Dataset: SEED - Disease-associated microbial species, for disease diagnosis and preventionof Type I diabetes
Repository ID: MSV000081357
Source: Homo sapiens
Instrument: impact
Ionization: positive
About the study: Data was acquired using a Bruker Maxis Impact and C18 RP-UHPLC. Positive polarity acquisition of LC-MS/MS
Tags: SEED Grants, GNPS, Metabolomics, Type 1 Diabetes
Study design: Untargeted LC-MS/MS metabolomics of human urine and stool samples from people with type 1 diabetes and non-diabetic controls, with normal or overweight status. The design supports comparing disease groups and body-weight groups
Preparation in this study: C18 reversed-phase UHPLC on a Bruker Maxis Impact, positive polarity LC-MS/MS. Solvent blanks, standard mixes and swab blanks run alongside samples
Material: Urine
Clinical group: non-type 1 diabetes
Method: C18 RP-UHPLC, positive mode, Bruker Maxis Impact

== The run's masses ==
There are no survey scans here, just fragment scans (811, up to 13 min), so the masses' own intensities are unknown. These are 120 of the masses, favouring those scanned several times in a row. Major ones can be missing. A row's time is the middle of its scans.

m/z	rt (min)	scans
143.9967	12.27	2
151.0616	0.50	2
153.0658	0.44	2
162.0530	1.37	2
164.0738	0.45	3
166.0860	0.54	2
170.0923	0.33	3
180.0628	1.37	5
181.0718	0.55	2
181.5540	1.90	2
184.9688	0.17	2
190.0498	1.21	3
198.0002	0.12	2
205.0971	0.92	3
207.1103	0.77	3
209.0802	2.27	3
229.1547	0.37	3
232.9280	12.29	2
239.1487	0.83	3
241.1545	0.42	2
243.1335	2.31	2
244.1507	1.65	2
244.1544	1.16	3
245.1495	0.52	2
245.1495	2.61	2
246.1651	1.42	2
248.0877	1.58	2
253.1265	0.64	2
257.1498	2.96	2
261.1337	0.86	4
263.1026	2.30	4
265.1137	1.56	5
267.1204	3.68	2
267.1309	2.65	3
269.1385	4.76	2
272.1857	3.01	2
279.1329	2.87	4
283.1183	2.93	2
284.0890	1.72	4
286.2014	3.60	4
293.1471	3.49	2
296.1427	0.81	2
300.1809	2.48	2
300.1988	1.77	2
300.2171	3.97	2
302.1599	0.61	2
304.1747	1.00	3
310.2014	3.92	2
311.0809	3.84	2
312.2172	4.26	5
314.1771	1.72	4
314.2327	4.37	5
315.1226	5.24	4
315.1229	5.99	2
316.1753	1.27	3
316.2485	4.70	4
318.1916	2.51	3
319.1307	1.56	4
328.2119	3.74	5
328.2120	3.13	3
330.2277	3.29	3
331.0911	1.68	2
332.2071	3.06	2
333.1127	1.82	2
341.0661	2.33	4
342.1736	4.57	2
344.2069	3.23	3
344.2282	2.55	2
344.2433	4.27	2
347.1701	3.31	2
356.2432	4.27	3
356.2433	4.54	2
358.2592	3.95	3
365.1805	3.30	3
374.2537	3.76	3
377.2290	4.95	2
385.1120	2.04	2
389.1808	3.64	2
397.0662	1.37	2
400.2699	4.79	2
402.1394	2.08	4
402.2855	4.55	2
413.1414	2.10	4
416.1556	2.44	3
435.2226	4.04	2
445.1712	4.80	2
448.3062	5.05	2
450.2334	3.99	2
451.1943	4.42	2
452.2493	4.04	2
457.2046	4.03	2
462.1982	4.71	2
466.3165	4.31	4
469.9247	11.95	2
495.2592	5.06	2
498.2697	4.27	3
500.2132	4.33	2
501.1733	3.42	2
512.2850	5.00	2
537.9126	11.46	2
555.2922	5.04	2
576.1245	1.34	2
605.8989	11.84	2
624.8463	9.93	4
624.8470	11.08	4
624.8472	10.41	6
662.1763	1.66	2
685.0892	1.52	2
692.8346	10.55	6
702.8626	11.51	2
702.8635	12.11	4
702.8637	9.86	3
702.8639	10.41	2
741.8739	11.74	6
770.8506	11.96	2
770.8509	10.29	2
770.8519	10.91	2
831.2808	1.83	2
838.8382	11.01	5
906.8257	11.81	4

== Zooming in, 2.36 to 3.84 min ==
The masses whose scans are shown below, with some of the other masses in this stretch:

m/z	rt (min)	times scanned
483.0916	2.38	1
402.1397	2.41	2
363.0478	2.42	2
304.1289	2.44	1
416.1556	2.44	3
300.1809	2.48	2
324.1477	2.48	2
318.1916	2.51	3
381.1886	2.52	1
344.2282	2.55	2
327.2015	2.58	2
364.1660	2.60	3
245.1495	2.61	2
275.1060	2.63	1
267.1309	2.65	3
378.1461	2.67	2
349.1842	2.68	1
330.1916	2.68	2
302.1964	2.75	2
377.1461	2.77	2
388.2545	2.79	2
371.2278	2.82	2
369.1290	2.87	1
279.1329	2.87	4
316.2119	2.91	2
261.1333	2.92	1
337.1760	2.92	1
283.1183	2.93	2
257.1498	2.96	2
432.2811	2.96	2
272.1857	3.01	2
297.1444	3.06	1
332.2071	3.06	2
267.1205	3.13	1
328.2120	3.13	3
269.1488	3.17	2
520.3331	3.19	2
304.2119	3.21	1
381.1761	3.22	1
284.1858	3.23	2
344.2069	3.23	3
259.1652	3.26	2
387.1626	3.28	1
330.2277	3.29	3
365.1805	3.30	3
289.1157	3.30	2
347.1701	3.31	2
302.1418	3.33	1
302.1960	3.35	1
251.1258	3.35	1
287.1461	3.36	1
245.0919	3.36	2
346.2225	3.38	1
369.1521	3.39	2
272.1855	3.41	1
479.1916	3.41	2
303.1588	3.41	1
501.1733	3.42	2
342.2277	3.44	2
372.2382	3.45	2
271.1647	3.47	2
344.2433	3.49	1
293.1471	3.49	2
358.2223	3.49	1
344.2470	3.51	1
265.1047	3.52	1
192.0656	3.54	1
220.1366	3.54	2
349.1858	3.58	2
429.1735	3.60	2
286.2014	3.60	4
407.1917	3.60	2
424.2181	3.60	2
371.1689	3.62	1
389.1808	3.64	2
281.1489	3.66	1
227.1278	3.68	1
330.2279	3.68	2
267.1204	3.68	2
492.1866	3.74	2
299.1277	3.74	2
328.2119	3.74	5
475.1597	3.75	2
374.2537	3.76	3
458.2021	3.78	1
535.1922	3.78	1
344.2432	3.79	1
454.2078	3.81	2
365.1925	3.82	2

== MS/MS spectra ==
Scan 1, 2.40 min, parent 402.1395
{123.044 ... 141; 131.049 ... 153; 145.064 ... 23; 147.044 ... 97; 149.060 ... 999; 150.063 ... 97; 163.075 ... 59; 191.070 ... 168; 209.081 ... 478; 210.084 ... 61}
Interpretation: Likely formula C17H20O10 ([M+NH4]+, ion C17H24NO10+).
Peak assignments:
  209.081 C11H13O4+ (loss of C6H11NO6)
  191.070 C11H11O3+
  163.075 C10H11O2+
  149.060 C9H9O2+
  147.044 C9H7O2+
  131.049 C9H7O+
  123.044 C7H7O2+
Candidates for C17H20O10 [M+NH4]+, with the chance of each:
  O=C1CCC(Cc2ccc(O)c(OC3OC(C(=O)O)C(O)C(O)C3O)c2)O1 (18%)
  O=C1CCC(Cc2ccc(OC3OC(C(=O)O)C(O)C(O)C3O)c(O)c2)O1 (10%)
  not listed (72%)

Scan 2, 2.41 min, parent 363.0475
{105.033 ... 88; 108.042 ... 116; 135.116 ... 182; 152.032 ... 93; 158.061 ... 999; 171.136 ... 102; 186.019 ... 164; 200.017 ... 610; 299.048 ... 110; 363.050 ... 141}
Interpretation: Likely Thujan-3-ol, CC(=O)NC(CSC(S)=NCCCC[S+](C)[O-])C(=O)O (C11H20N2O4S3, [M+Na]+). Class: Carboxylic acids and derivatives.
Peak assignments:
  363.050 precursor
  200.017 C6H11NNaOS2+ (loss of C5H9NO3S)
  158.061 C5H13NNaOS+
  152.032 C5H7NNaO3+
  135.116 C10H15+
  108.042 C4H7NNaO+
  105.033 C7H5O+
Candidates for C11H20N2O4S3 [M+Na]+, with the chance of each:
  Thujan-3-ol, CC(=O)NC(CSC(S)=NCCCC[S+](C)[O-])C(=O)O (70%)
  not listed (30%)

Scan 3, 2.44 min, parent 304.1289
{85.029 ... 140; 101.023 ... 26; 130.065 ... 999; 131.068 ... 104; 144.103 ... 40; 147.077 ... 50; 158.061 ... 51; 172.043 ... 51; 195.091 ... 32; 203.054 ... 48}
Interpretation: Likely formula C15H17N3O4 ([M+H]+, ion C15H18N3O4+). Class: Carboxylic acids and derivatives.
Peak assignments:
  147.077 C5H11N2O3+ (loss of C10H7NO)
  130.065 C9H8N+ (loss of C6H10N2O4)
  85.029 C4H5O2+
Candidates for C15H17N3O4 [M+H]+, with the chance of each:
  indol-3-ylacetylglutamine, NC(=O)CCC(NC(=O)Cc1c[nH]c2ccccc12)C(=O)O (20%)
  NC(=O)C(CCC(=O)O)NC(=O)Cc1c[nH]c2ccccc12 (in silico) (3%)
  not listed (77%)

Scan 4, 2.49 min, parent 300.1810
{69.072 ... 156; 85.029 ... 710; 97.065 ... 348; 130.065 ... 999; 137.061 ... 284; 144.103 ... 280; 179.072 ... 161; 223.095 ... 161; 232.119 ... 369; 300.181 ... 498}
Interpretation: acylcarnitine; CAR 8:2;O; C15H25NO5; [M+H]+. Only the carbons, unsaturation and extra oxygens of the chain are known.
Peak assignments:
  300.181 precursor
  232.119 C10H18NO5+ (loss of C5H8)
  144.103 C7H14NO2+ (loss of C8H12O3)
  137.061 C8H9O2+ (loss of C7H17NO3)
  130.065 C9H8N+
  97.065 C6H9O+
  85.029 C4H5O2+

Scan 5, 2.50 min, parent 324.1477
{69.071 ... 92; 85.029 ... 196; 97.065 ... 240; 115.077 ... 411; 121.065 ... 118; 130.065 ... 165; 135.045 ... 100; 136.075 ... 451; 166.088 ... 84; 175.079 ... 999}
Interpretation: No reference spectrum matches. Formula: undetermined. Low-mass fragments fit 130.065 C9H8N+, 121.065 C8H9O+, 97.065 C6H9O+.

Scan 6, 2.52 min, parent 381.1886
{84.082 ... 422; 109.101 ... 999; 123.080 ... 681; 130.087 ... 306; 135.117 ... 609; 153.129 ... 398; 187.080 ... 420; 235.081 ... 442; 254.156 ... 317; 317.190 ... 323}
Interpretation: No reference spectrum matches. Formula: undetermined. Low-mass fragments fit 135.117 C10H15+, 130.087 C6H12NO2+, 123.080 C8H11O+, 109.101 C8H13+.

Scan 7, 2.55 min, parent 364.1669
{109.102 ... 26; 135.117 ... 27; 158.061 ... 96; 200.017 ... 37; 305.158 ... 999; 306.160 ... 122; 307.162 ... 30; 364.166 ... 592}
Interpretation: Ion formula probably C21H22N3O3+.

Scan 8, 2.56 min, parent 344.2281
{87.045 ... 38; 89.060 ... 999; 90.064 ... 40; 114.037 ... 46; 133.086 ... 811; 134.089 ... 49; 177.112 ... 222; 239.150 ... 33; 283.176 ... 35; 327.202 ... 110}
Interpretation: heptaethylene glycol, OCCOCCOCCOCCOCCOCCOCCO; C14H30O8, [M+NH4]+. No standard was run. Class: Organooxygen compounds.
Peak assignments:
  327.202 C14H31O8+ (loss of NH3)
  177.112 C8H17O4+ from *CCOCCOCCOCCO
  133.086 C6H13O3+ from *CCOCCOCCO
  89.060 C4H9O2+ from *CCOCCO
Candidates for C14H30O8 [M+NH4]+, with the chance of each:
  heptaethylene glycol, OCCOCCOCCOCCOCCOCCOCCO (95%)
  not listed (5%)

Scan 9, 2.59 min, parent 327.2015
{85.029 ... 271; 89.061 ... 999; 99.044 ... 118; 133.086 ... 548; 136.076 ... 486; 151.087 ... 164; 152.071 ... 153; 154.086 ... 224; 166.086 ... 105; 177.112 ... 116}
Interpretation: Appears at about the same time as scan 8, and the two masses fit one molecule, C14H30O8, as [M+NH4]+ there and [M+H]+ here. Tentatively heptaethylene glycol, OCCOCCOCCOCCOCCOCCOCCO (C14H30O8, [M+H]+).
Peak assignments:
  177.112 C8H17O4+ (loss of C6H14O4)
  133.086 C6H13O3+ (loss of C8H18O5)
  99.044 C5H7O2+
  89.061 C4H9O2+
  85.029 C4H5O2+
Candidates for C14H30O8 [M+H]+, with the chance of each:
  heptaethylene glycol, OCCOCCOCCOCCOCCOCCOCCO (56%)
  not listed (44%)

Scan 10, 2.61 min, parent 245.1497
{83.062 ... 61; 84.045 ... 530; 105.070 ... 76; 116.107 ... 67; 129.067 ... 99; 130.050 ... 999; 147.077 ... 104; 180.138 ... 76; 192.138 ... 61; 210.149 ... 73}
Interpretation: Likely hexanoylglutamine, CCCCCC(=O)NC(CCC(N)=O)C(=O)O (C11H20N2O4, [M+H]+). Class: Carboxylic acids and derivatives.
Peak assignments:
  147.077 C5H11N2O3+ from *NC(CCC(N)=O)C(=O)O
  130.050 C5H8NO3+ from *C(CCC(N)=O)C(=O)O
  129.067 C5H9N2O2+ (loss of C6H12O2)
  116.107 C6H14NO+ from *NC(=O)CCCCC
  105.070 C8H9+
  84.045 C4H6NO+ (loss of C7H15NO3)
Candidates for C11H20N2O4 [M+H]+, with the chance of each:
  hexanoylglutamine, CCCCCC(=O)NC(CCC(N)=O)C(=O)O (74%)
  not listed (26%)

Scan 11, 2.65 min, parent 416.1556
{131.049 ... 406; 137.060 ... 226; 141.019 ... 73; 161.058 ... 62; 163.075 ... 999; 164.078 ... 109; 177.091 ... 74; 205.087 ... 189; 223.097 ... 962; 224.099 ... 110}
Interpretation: Likely formula C18H22O10 ([M+NH4]+, ion C18H26NO10+). Class: Organooxygen compounds.
Peak assignments:
  223.097 C12H15O4+ (loss of C6H11NO6)
  205.087 C12H13O3+
  177.091 C11H13O2+
  163.075 C10H11O2+
  141.019 C6H5O4+
  137.060 C8H9O2+
  131.049 C9H7O+
Candidates for C18H22O10 [M+NH4]+, with the chance of each:
  COc1cc(CC2CCC(=O)O2)ccc1OC1OC(C(=O)O)C(O)C(O)C1O (25%)
  COc1ccc(CC2CCC(=O)O2)cc1OC1OC(C(=O)O)C(O)C(O)C1O (7%)
  not listed (68%)

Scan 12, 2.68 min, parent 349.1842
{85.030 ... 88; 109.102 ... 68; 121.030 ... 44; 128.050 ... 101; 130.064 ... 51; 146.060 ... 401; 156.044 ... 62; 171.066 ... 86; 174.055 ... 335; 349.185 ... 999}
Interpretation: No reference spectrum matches. Formula: undetermined. Low-mass fragments fit 171.066 C8H11O4+, 128.050 C9H6N+.

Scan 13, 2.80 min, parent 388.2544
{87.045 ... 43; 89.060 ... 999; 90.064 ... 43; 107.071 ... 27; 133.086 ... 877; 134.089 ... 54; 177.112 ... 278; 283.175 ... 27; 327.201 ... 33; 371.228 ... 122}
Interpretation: Octaethylene glycol, OCCOCCOCCOCCOCCOCCOCCOCCO; C16H34O9, [M+NH4]+. No standard was run.
Peak assignments:
  371.228 C16H35O9+ (loss of NH3)
  177.112 C8H17O4+ from *CCOCCOCCOCCO
  133.086 C6H13O3+ from *CCOCCOCCO
  89.060 C4H9O2+ from *CCOCCO
  87.045 C4H7O2+
Candidates for C16H34O9 [M+NH4]+, with the chance of each:
  Octaethylene glycol, OCCOCCOCCOCCOCCOCCOCCOCCO (90%)
  not listed (10%)

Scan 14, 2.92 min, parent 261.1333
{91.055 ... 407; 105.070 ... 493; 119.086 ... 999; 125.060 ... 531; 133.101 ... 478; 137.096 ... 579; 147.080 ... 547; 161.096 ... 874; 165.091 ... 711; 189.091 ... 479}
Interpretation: Likely formula C12H20O6 ([M+H]+, ion C12H21O6+).
Peak assignments:
  189.091 C12H13O2+
  165.091 C10H13O2+
  161.096 C11H13O+
  147.080 C10H11O+
  137.096 C9H13O+ (loss of C3H8O5)
  133.101 C10H13+
  125.060 C7H9O2+ (loss of C5H12O4)
  119.086 C9H11+
  105.070 C8H9+
  91.055 C7H7+

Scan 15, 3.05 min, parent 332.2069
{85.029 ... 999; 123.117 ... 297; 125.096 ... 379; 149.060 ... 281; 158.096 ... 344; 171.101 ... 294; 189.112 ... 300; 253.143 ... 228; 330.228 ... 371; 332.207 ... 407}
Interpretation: Level 3: CAR 9:1;O2 | C16H29NO6 | [M+H]+. Only the carbons, unsaturation and extra oxygens of the chain are known.
Peak assignments:
  332.207 precursor
  253.143 C14H21O4+
  189.112 C9H17O4+ (loss of C7H13NO2)
  171.101 C9H15O3+ (loss of C7H15NO3)
  158.096 C11H12N+
  149.060 C9H9O2+
  125.096 C8H13O+
  123.117 C9H15+
  85.029 C4H5O2+

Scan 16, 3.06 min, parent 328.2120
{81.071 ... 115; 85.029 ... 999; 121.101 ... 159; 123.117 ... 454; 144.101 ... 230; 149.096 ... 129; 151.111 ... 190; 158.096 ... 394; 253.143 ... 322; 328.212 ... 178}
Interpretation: [M+H]+ of CAR 10:2;O, C17H29NO5 (rule-based lipid annotation). Only the carbons, unsaturation and extra oxygens of the chain are known.
Peak assignments:
  328.212 precursor
  253.143 C14H21O4+ (loss of C3H9NO)
  158.096 C11H12N+
  151.111 C10H15O+ (loss of C7H15NO4)
  149.096 C10H13O+ (loss of C7H17NO4)
  144.101 C7H14NO2+ (loss of C10H16O3)
  123.117 C9H15+
  121.101 C9H13+
  85.029 C4H5O2+
  81.071 C6H9+

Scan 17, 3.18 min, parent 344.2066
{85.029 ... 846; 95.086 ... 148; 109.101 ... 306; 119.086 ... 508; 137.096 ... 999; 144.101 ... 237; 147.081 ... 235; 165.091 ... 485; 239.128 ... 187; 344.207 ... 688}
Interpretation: [M+H]+ of CAR 10:2;O2, C17H29NO6 (rule-based lipid annotation). Only the carbons, unsaturation and extra oxygens of the chain are known.
Peak assignments:
  344.207 precursor
  239.128 C13H19O4+ (loss of C4H11NO2)
  165.091 C10H13O2+ (loss of C7H17NO4)
  147.081 C10H11O+
  144.101 C7H14NO2+
  137.096 C9H13O+
  119.086 C9H11+
  109.101 C8H13+
  95.086 C7H11+
  85.029 C4H5O2+

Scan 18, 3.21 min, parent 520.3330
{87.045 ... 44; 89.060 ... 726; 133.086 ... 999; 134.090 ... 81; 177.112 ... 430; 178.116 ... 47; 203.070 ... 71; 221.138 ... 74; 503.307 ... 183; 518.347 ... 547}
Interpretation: undecaethylene glycol, OCCOCCOCCOCCOCCOCCOCCOCCOCCOCCOCCO; C22H46O12, [M+NH4]+. No standard was run. Class: Organooxygen compounds.
Peak assignments:
  503.307 C22H47O12+ (loss of NH3)
  221.138 C10H21O5+ from *CCOCCOCCOCCOCCO
  203.070 C12H11O3+
  177.112 C8H17O4+ from *CCOCCOCCOCCO
  133.086 C6H13O3+ from *CCOCCOCCO
  89.060 C4H9O2+ from *CCOCCO
Candidates for C22H46O12 [M+NH4]+, with the chance of each:
  undecaethylene glycol, OCCOCCOCCOCCOCCOCCOCCOCCOCCOCCOCCO (92%)
  not listed (8%)

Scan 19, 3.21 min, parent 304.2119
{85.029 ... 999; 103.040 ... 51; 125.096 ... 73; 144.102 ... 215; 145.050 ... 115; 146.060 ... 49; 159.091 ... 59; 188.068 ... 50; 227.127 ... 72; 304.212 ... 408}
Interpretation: CAR 8:0;O, C15H29NO5, [M+H]+; acylcarnitine by its class-specific fragments. The places of the oxygens and of any double bond are not determined.
Peak assignments:
  304.212 precursor
  227.127 C12H19O4+
  146.060 C9H8NO+
  145.050 C6H9O4+ (loss of C9H21NO)
  144.102 C7H14NO2+ (loss of C8H16O3)
  125.096 C8H13O+ (loss of C7H17NO4)
  103.040 C4H7O3+
  85.029 C4H5O2+

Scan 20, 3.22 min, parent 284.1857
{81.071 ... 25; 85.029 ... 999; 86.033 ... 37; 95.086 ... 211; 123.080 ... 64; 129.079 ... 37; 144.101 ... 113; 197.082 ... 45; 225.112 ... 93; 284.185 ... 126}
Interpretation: Lipid: CAR 8:2 (C15H25NO4, [M+H]+). Double-bond position and branching are not determined.
Peak assignments:
  284.185 precursor
  225.112 C12H17O4+ (loss of C3H9N)
  144.101 C7H14NO2+ (loss of C8H12O2)
  123.080 C8H11O+ (loss of C7H15NO3)
  95.086 C7H11+ (loss of C8H15NO4)
  85.029 C4H5O2+ (loss of C11H21NO2)

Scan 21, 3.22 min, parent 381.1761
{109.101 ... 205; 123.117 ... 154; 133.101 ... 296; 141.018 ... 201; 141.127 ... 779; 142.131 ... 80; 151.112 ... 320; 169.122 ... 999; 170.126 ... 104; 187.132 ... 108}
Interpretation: Likely formula C16H28O10 ([M+H]+, ion C16H29O10+).
Peak assignments:
  187.132 C10H19O3+ (loss of C6H10O7)
  169.122 C10H17O2+
  151.112 C10H15O+
  141.127 C9H17O+
  141.018 C6H5O4+
  133.101 C10H13+
  123.117 C9H15+
  109.101 C8H13+

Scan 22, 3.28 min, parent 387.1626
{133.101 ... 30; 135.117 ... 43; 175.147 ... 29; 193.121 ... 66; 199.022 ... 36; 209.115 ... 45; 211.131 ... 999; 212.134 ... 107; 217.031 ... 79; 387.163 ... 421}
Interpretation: Likely formula C16H28O9 ([M+Na]+, ion C16H28NaO9+).
Peak assignments:
  387.163 precursor
  217.031 C6H10NaO7+ (loss of C10H18O2)
  211.131 C10H20NaO3+ (loss of C6H8O6)
  209.115 C10H18NaO3+ (loss of C6H10O6)
  193.121 C10H18NaO2+ (loss of C6H10O7)
  135.117 C10H15+

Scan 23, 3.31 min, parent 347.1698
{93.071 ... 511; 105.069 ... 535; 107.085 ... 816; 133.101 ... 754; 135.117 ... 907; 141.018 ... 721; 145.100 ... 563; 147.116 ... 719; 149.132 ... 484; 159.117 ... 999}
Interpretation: The ion is C16H27O8+.
Peak assignments:
  159.117 C12H15+
  149.132 C11H17+ (loss of C5H10O8)
  147.116 C11H15+
  145.100 C11H13+
  141.018 C6H5O4+
  135.117 C10H15+
  133.101 C10H13+
  107.085 C8H11+
  105.069 C8H9+
  93.071 C7H9+

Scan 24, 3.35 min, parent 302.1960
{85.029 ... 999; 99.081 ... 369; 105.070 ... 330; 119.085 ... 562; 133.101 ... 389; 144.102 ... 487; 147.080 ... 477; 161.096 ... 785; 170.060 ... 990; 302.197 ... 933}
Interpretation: Level 3: CAR 8:1;O | C15H27NO5 | [M+H]+.
Peak assignments:
  302.197 precursor
  161.096 C11H13O+
  147.080 C10H11O+
  144.102 C7H14NO2+ (loss of C8H14O3)
  133.101 C10H13+
  119.085 C9H11+
  105.070 C8H9+
  99.081 C6H11O+
  85.029 C4H5O2+

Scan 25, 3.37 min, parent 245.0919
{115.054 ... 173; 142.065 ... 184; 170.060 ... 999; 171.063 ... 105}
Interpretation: Likely formula C13H12N2O3 ([M+H]+, ion C13H13N2O3+). Class: Carboxylic acids and derivatives.
Peak assignments:
  170.060 C11H8NO+ (loss of C2H5NO2)
  142.065 C10H8N+ (loss of C3H5NO3)
  115.054 C9H7+ (loss of C4H6N2O3)

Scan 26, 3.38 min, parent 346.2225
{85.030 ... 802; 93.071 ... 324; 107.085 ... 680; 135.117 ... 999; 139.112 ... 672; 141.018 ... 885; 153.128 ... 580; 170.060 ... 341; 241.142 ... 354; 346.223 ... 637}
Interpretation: acylcarnitine; CAR 10:1;O2; C17H31NO6; [M+H]+. The places of the oxygens and of any double bond are not determined.
Peak assignments:
  346.223 precursor
  170.060 C11H8NO+
  153.128 C10H17O+ (loss of C7H15NO5)
  141.018 C6H5O4+
  139.112 C9H15O+
  135.117 C10H15+
  107.085 C8H11+
  93.071 C7H9+

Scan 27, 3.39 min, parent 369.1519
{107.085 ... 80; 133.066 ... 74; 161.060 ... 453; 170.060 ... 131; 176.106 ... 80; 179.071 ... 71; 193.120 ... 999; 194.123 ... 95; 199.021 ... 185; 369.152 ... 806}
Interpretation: Likely formula C16H26O8 ([M+Na]+, ion C16H26NaO8+).
Peak assignments:
  369.152 precursor
  199.021 C6H8NaO6+ (loss of C10H18O2)
  193.120 C10H18NaO2+ (loss of C6H8O6)
  179.071 C10H11O3+
  161.060 C10H9O2+
  133.066 C9H9O+
  107.085 C8H11+

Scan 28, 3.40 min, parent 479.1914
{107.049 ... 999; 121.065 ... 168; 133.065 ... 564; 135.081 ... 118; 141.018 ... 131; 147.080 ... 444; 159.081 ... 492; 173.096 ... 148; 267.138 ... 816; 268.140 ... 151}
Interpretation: Likely formula C24H30O10 ([M+H]+, ion C24H31O10+). Class: Lignan glycosides.
Peak assignments:
  267.138 C18H19O2+
  173.096 C12H13O+
  159.081 C11H11O+
  147.080 C10H11O+
  141.018 C6H5O4+
  135.081 C9H11O+
  133.065 C9H9O+
  121.065 C8H9O+
  107.049 C7H7O+
Candidates for C24H30O10 [M+H]+, with the chance of each:
  Enterodiol glucuronide, O=C(O)C1OC(Oc2cccc(CC(CO)C(CO)Cc3cccc(O)c3)c2)C(O)C(O)C1O (11%)
  not listed (89%)

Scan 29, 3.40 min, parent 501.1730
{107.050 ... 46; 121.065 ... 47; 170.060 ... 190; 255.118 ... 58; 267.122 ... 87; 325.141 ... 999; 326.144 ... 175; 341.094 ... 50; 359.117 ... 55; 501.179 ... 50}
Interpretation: Elutes with scan 28, and together they fit one molecule, C24H30O10, as [M+H]+ there and [M+Na]+ here. So this ion is probably C24H30NaO10+.
Peak assignments:
  501.179 precursor
  325.141 C18H22NaO4+ (loss of C6H8O6)
  267.122 C14H19O5+
  121.065 C8H9O+
  107.050 C7H7O+

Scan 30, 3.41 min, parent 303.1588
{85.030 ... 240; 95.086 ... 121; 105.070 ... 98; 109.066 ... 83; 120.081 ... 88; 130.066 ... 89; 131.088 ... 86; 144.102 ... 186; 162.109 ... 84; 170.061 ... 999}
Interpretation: Ion formula probably C18H23O4+. Much of the strong signal is not assigned to this ion.

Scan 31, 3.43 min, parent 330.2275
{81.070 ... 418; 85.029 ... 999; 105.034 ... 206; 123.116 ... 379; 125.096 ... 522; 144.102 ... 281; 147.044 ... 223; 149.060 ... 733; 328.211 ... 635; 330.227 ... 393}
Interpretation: Lipid: CAR 10:1;O (C17H31NO5, [M+H]+). Only the carbons, unsaturation and extra oxygens of the chain are known.
Peak assignments:
  330.227 precursor
  149.060 C9H9O2+
  147.044 C9H7O2+
  144.102 C7H14NO2+ (loss of C10H18O3)
  125.096 C8H13O+
  123.116 C9H15+
  105.034 C7H5O+
  85.029 C4H5O2+
  81.070 C6H9+

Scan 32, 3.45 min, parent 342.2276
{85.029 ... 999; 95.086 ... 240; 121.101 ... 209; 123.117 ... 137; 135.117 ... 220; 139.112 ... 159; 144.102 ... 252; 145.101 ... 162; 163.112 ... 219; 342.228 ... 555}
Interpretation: CAR 11:2;O, C18H31NO5, [M+H]+; acylcarnitine by its class-specific fragments. The places of the oxygens and of any double bond are not determined.
Peak assignments:
  342.228 precursor
  163.112 C11H15O+ (loss of C7H17NO4)
  145.101 C11H13+
  144.102 C7H14NO2+ (loss of C11H18O3)
  139.112 C9H15O+
  135.117 C10H15+
  123.117 C9H15+
  121.101 C9H13+
  95.086 C7H11+
  85.029 C4H5O2+

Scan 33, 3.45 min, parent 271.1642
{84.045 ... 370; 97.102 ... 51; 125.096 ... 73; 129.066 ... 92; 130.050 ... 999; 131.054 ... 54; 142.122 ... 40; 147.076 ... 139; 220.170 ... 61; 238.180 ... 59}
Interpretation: Likely formula C13H22N2O4 ([M+H]+, ion C13H23N2O4+). Class: Carboxylic acids and derivatives.
Peak assignments:
  147.076 C5H11N2O3+ (loss of C8H12O)
  142.122 C8H16NO+ (loss of C5H7NO3)
  130.050 C5H8NO3+ (loss of C8H15NO)
  129.066 C5H9N2O2+ (loss of C8H14O2)
  125.096 C8H13O+ (loss of C5H10N2O3)
  97.102 C7H13+ (loss of C6H10N2O4)
  84.045 C4H6NO+ (loss of C9H17NO3)

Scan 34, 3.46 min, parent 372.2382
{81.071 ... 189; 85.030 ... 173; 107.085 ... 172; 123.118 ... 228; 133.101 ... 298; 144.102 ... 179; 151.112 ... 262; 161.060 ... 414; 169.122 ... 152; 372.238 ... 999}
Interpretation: Lipid: CAR 12:2;O2 (C19H33NO6, [M+H]+). Only the carbons, unsaturation and extra oxygens of the chain are known.
Peak assignments:
  372.238 precursor
  169.122 C10H17O2+
  161.060 C10H9O2+
  151.112 C10H15O+
  144.102 C7H14NO2+
  133.101 C10H13+
  123.118 C9H15+
  107.085 C8H11+

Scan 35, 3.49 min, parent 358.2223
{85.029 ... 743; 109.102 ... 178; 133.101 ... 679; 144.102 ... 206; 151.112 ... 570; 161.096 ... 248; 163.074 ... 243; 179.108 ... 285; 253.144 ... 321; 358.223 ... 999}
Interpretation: CAR 11:2;O2, C18H31NO6, [M+H]+; acylcarnitine by its class-specific fragments. Only the carbons, unsaturation and extra oxygens of the chain are known.
Peak assignments:
  358.223 precursor
  253.144 C14H21O4+ (loss of C4H11NO2)
  161.096 C11H13O+
  151.112 C10H15O+
  144.102 C7H14NO2+
  133.101 C10H13+
  109.102 C8H13+
  85.029 C4H5O2+

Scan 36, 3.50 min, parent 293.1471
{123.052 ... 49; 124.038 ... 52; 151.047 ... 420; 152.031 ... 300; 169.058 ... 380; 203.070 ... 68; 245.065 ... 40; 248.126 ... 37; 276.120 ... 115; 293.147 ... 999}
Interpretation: Appears at about the same time as scan 33, and together they fit one molecule, C13H22N2O4, as [M+H]+ there and [M+Na]+ here. Tentatively the lipid FA 8:1 amide of glutamine (C13H22N2O4, [M+Na]+).
Peak assignments:
  293.147 precursor
  276.120 C13H19NNaO4+ (loss of NH3)
  248.126 C12H19NNaO3+ (loss of CH3NO)
  169.058 C5H10N2NaO3+ (loss of C8H12O)
  152.031 C5H7NNaO3+ (loss of C8H15NO)
  151.047 C5H8N2NaO2+ (loss of C8H14O2)
  124.038 C4H7NNaO2+ (loss of C9H15NO2)
  123.052 C4H8N2NaO+ (loss of C9H14O3)

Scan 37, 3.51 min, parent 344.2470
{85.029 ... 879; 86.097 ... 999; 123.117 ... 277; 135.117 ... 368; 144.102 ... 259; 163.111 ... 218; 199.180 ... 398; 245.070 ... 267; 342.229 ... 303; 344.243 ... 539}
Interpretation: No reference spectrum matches. Formula: undetermined. Low-mass fragments fit 144.102 C7H14NO2+, 135.117 C10H15+, 123.117 C9H15+, 85.029 C4H5O2+.

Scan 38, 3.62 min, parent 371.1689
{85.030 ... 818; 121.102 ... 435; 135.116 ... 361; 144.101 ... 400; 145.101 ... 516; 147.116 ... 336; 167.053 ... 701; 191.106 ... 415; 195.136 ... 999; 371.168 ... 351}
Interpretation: Likely formula C16H28O8 ([M+Na]+, ion C16H28NaO8+). A better scan would help confirm this.
Peak assignments:
  371.168 precursor
  195.136 C10H20NaO2+ (loss of C6H8O6)
  191.106 C12H15O2+
  147.116 C11H15+
  145.101 C11H13+
  135.116 C10H15+
  121.102 C9H13+

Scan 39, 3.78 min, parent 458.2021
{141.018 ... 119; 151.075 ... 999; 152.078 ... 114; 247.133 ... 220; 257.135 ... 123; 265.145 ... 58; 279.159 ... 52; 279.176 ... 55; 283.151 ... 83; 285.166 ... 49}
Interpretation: Likely formula C21H28O10 ([M+NH4]+, ion C21H32NO10+). Class: Organooxygen compounds.
Peak assignments:
  279.159 C16H23O4+ (loss of C5H9NO6)
  247.133 C15H19O3+
  151.075 C9H11O2+
  141.018 C6H5O4+
Candidates for C21H28O10 [M+NH4]+, with the chance of each:
  gamma-CEHC glucuronide, Cc1c(OC2OC(C(=O)O)C(O)C(O)C2O)cc2c(c1C)OC(C)(CCC(=O)O)CC2 (45%)
  not listed (55%)

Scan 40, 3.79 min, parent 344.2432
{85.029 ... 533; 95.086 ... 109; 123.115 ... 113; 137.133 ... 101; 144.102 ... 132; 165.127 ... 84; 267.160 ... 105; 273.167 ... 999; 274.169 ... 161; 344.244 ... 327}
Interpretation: CAR 11:1;O, C18H33NO5, [M+H]+; acylcarnitine by its class-specific fragments. Only the carbons, unsaturation and extra oxygens of the chain are known.
Peak assignments:
  344.244 precursor
  165.127 C11H17O+ (loss of C7H17NO4)
  144.102 C7H14NO2+
  137.133 C10H17+
  95.086 C7H11+

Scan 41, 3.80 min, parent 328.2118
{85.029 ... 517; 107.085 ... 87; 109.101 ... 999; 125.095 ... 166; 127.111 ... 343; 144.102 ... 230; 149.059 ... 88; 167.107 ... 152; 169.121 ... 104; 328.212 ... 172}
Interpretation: Fragments are those of a acylcarnitine. Mass fits CAR 10:2;O, C17H29NO5, as [M+H]+.
Peak assignments:
  328.212 precursor
  167.107 C10H15O2+ (loss of C7H15NO3)
  149.059 C9H9O2+
  144.102 C7H14NO2+ (loss of C10H16O3)
  127.111 C8H15O+
  125.095 C8H13O+
  109.101 C8H13+
  107.085 C8H11+
  85.029 C4H5O2+

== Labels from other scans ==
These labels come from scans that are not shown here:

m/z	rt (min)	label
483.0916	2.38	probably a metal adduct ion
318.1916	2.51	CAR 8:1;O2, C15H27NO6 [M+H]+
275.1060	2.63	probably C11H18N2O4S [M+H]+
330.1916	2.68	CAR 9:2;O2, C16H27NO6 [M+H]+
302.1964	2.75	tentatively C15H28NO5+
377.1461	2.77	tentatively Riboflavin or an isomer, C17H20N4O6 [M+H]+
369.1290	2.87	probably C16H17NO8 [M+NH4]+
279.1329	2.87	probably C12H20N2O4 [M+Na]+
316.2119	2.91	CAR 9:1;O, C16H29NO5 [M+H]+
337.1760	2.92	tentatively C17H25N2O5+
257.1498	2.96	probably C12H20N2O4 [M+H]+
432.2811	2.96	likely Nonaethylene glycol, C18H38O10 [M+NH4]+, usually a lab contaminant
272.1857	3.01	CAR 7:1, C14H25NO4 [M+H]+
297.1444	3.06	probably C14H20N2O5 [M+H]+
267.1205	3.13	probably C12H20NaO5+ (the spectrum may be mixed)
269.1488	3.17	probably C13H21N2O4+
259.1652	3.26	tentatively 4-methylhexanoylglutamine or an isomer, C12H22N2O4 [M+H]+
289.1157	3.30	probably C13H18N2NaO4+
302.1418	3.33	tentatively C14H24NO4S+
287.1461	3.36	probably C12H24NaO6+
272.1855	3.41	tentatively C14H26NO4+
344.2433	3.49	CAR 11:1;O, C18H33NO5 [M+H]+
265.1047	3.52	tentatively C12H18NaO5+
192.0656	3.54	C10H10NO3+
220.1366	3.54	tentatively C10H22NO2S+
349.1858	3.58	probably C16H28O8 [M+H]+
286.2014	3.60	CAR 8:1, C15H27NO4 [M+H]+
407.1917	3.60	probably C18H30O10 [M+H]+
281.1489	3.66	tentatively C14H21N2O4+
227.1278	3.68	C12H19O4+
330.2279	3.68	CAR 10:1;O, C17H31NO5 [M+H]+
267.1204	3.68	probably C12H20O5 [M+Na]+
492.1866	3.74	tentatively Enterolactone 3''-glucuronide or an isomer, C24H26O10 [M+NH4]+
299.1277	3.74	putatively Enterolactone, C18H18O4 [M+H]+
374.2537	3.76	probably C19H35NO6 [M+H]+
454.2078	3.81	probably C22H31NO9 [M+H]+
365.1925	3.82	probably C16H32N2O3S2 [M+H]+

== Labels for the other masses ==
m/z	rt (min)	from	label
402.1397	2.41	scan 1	probably C17H20O10 [M+NH4]+
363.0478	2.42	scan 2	likely Thujan-3-ol, C11H20N2O4S3 [M+Na]+
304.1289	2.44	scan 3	probably C15H17N3O4 [M+H]+
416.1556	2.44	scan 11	probably C18H22O10 [M+NH4]+
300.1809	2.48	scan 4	CAR 8:2;O, C15H25NO5 [M+H]+
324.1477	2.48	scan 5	unknown
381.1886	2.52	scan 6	unknown
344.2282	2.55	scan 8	heptaethylene glycol, C14H30O8 [M+NH4]+, usually a lab contaminant
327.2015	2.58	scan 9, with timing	probably [M+H]+ of the molecule that gives 344.2282 (heptaethylene glycol), usually a lab contaminant
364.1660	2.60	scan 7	tentatively C21H22N3O3+
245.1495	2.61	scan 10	likely hexanoylglutamine, C11H20N2O4 [M+H]+
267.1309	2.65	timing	probably [M+Na]+ of the molecule that gives 245.1495 (likely hexanoylglutamine)
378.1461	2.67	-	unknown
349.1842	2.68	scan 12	unknown
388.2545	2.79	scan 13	Octaethylene glycol, C16H34O9 [M+NH4]+, usually a lab contaminant
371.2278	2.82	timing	probably [M+H]+ of the molecule that gives 388.2545 (Octaethylene glycol), usually a lab contaminant
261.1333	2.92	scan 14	probably C12H20O6 [M+H]+
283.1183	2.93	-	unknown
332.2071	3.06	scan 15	CAR 9:1;O2, C16H29NO6 [M+H]+
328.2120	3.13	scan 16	CAR 10:2;O, C17H29NO5 [M+H]+
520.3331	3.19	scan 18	undecaethylene glycol, C22H46O12 [M+NH4]+, usually a lab contaminant
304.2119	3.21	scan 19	CAR 8:0;O, C15H29NO5 [M+H]+
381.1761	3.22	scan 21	probably C16H28O10 [M+H]+
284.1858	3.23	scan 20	CAR 8:2, C15H25NO4 [M+H]+
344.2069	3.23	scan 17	CAR 10:2;O2, C17H29NO6 [M+H]+
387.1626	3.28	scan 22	probably C16H28O9 [M+Na]+
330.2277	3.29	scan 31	CAR 10:1;O, C17H31NO5 [M+H]+
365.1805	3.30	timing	probably [M+H]+ of the molecule that gives 387.1626 (C16H28O9)
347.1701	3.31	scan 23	C16H27O8+
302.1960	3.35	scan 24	CAR 8:1;O, C15H27NO5 [M+H]+
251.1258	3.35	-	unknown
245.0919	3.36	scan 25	probably C13H12N2O3 [M+H]+
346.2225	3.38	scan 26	CAR 10:1;O2, C17H31NO6 [M+H]+
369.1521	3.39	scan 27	probably C16H26O8 [M+Na]+
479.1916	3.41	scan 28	probably C24H30O10 [M+H]+
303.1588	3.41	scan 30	tentatively C18H23O4+ (the spectrum may be mixed)
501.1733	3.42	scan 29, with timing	probably [M+Na]+ of the molecule that gives 479.1916 (C24H30O10)
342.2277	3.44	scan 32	CAR 11:2;O, C18H31NO5 [M+H]+
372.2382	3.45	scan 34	CAR 12:2;O2, C19H33NO6 [M+H]+
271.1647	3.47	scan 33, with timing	probably [M+H]+ of the molecule that gives 293.1471 (tentatively FA 8:1 amide of glutamine)
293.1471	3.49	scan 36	tentatively FA 8:1 amide of glutamine, C13H22N2O4 [M+Na]+
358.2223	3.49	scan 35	CAR 11:2;O2, C18H31NO6 [M+H]+
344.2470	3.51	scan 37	unknown
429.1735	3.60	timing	probably [M+Na]+ of the molecule that gives 407.1917 (C18H30O10)
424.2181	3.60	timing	probably [M+NH4]+ of the molecule that gives 407.1917 (C18H30O10)
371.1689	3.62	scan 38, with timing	probably [M+Na]+ of the molecule that gives 349.1858 (C16H28O8)
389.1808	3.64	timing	probably [M+H-H2O]+ of the molecule that gives 407.1917 (C18H30O10)
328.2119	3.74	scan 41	CAR 10:2;O, C17H29NO5 [M+H]+
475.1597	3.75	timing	probably [M+H]+ of the molecule that gives 492.1866 (tentatively Enterolactone 3''-glucuronide or an isomer)
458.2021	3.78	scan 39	probably C21H28O10 [M+NH4]+
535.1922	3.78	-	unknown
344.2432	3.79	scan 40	CAR 11:1;O, C18H33NO5 [M+H]+

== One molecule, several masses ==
- At 2.55 min, 2 masses probably come from one molecule, heptaethylene glycol (C14H30O8), usually a lab contaminant: 344.2282 [M+NH4]+ and 327.2015 [M+H]+.
- At 2.61 min, 2 masses probably come from one molecule, likely hexanoylglutamine (C11H20N2O4): 245.1495 [M+H]+ and 267.1309 [M+Na]+.
- At 2.79 min, 2 masses probably come from one molecule, Octaethylene glycol (C16H34O9), usually a lab contaminant: 388.2545 [M+NH4]+ and 371.2278 [M+H]+.
- At 3.28 min, 2 masses probably come from one molecule, C16H28O9: 387.1626 [M+Na]+ and 365.1805 [M+H]+.
- At 3.41 min, 2 masses probably come from one molecule, C24H30O10: 479.1916 [M+H]+ and 501.1733 [M+Na]+.
- At 3.49 min, 2 masses probably come from one molecule, tentatively FA 8:1 amide of glutamine (C13H22N2O4): 293.1471 [M+Na]+ and 271.1647 [M+H]+.
- At 3.58 min, 2 masses probably come from one molecule, C16H28O8: 349.1858 [M+H]+ and 371.1689 [M+Na]+.
- At 3.60 min, 4 masses probably come from one molecule, C18H30O10: 407.1917 [M+H]+, 429.1735 [M+Na]+, 424.2181 [M+NH4]+ and 389.1808 [M+H-H2O]+.
- At 3.74 min, 2 masses probably come from one molecule, tentatively Enterolactone 3''-glucuronide or an isomer (C24H26O10): 492.1866 [M+NH4]+ and 475.1597 [M+H]+.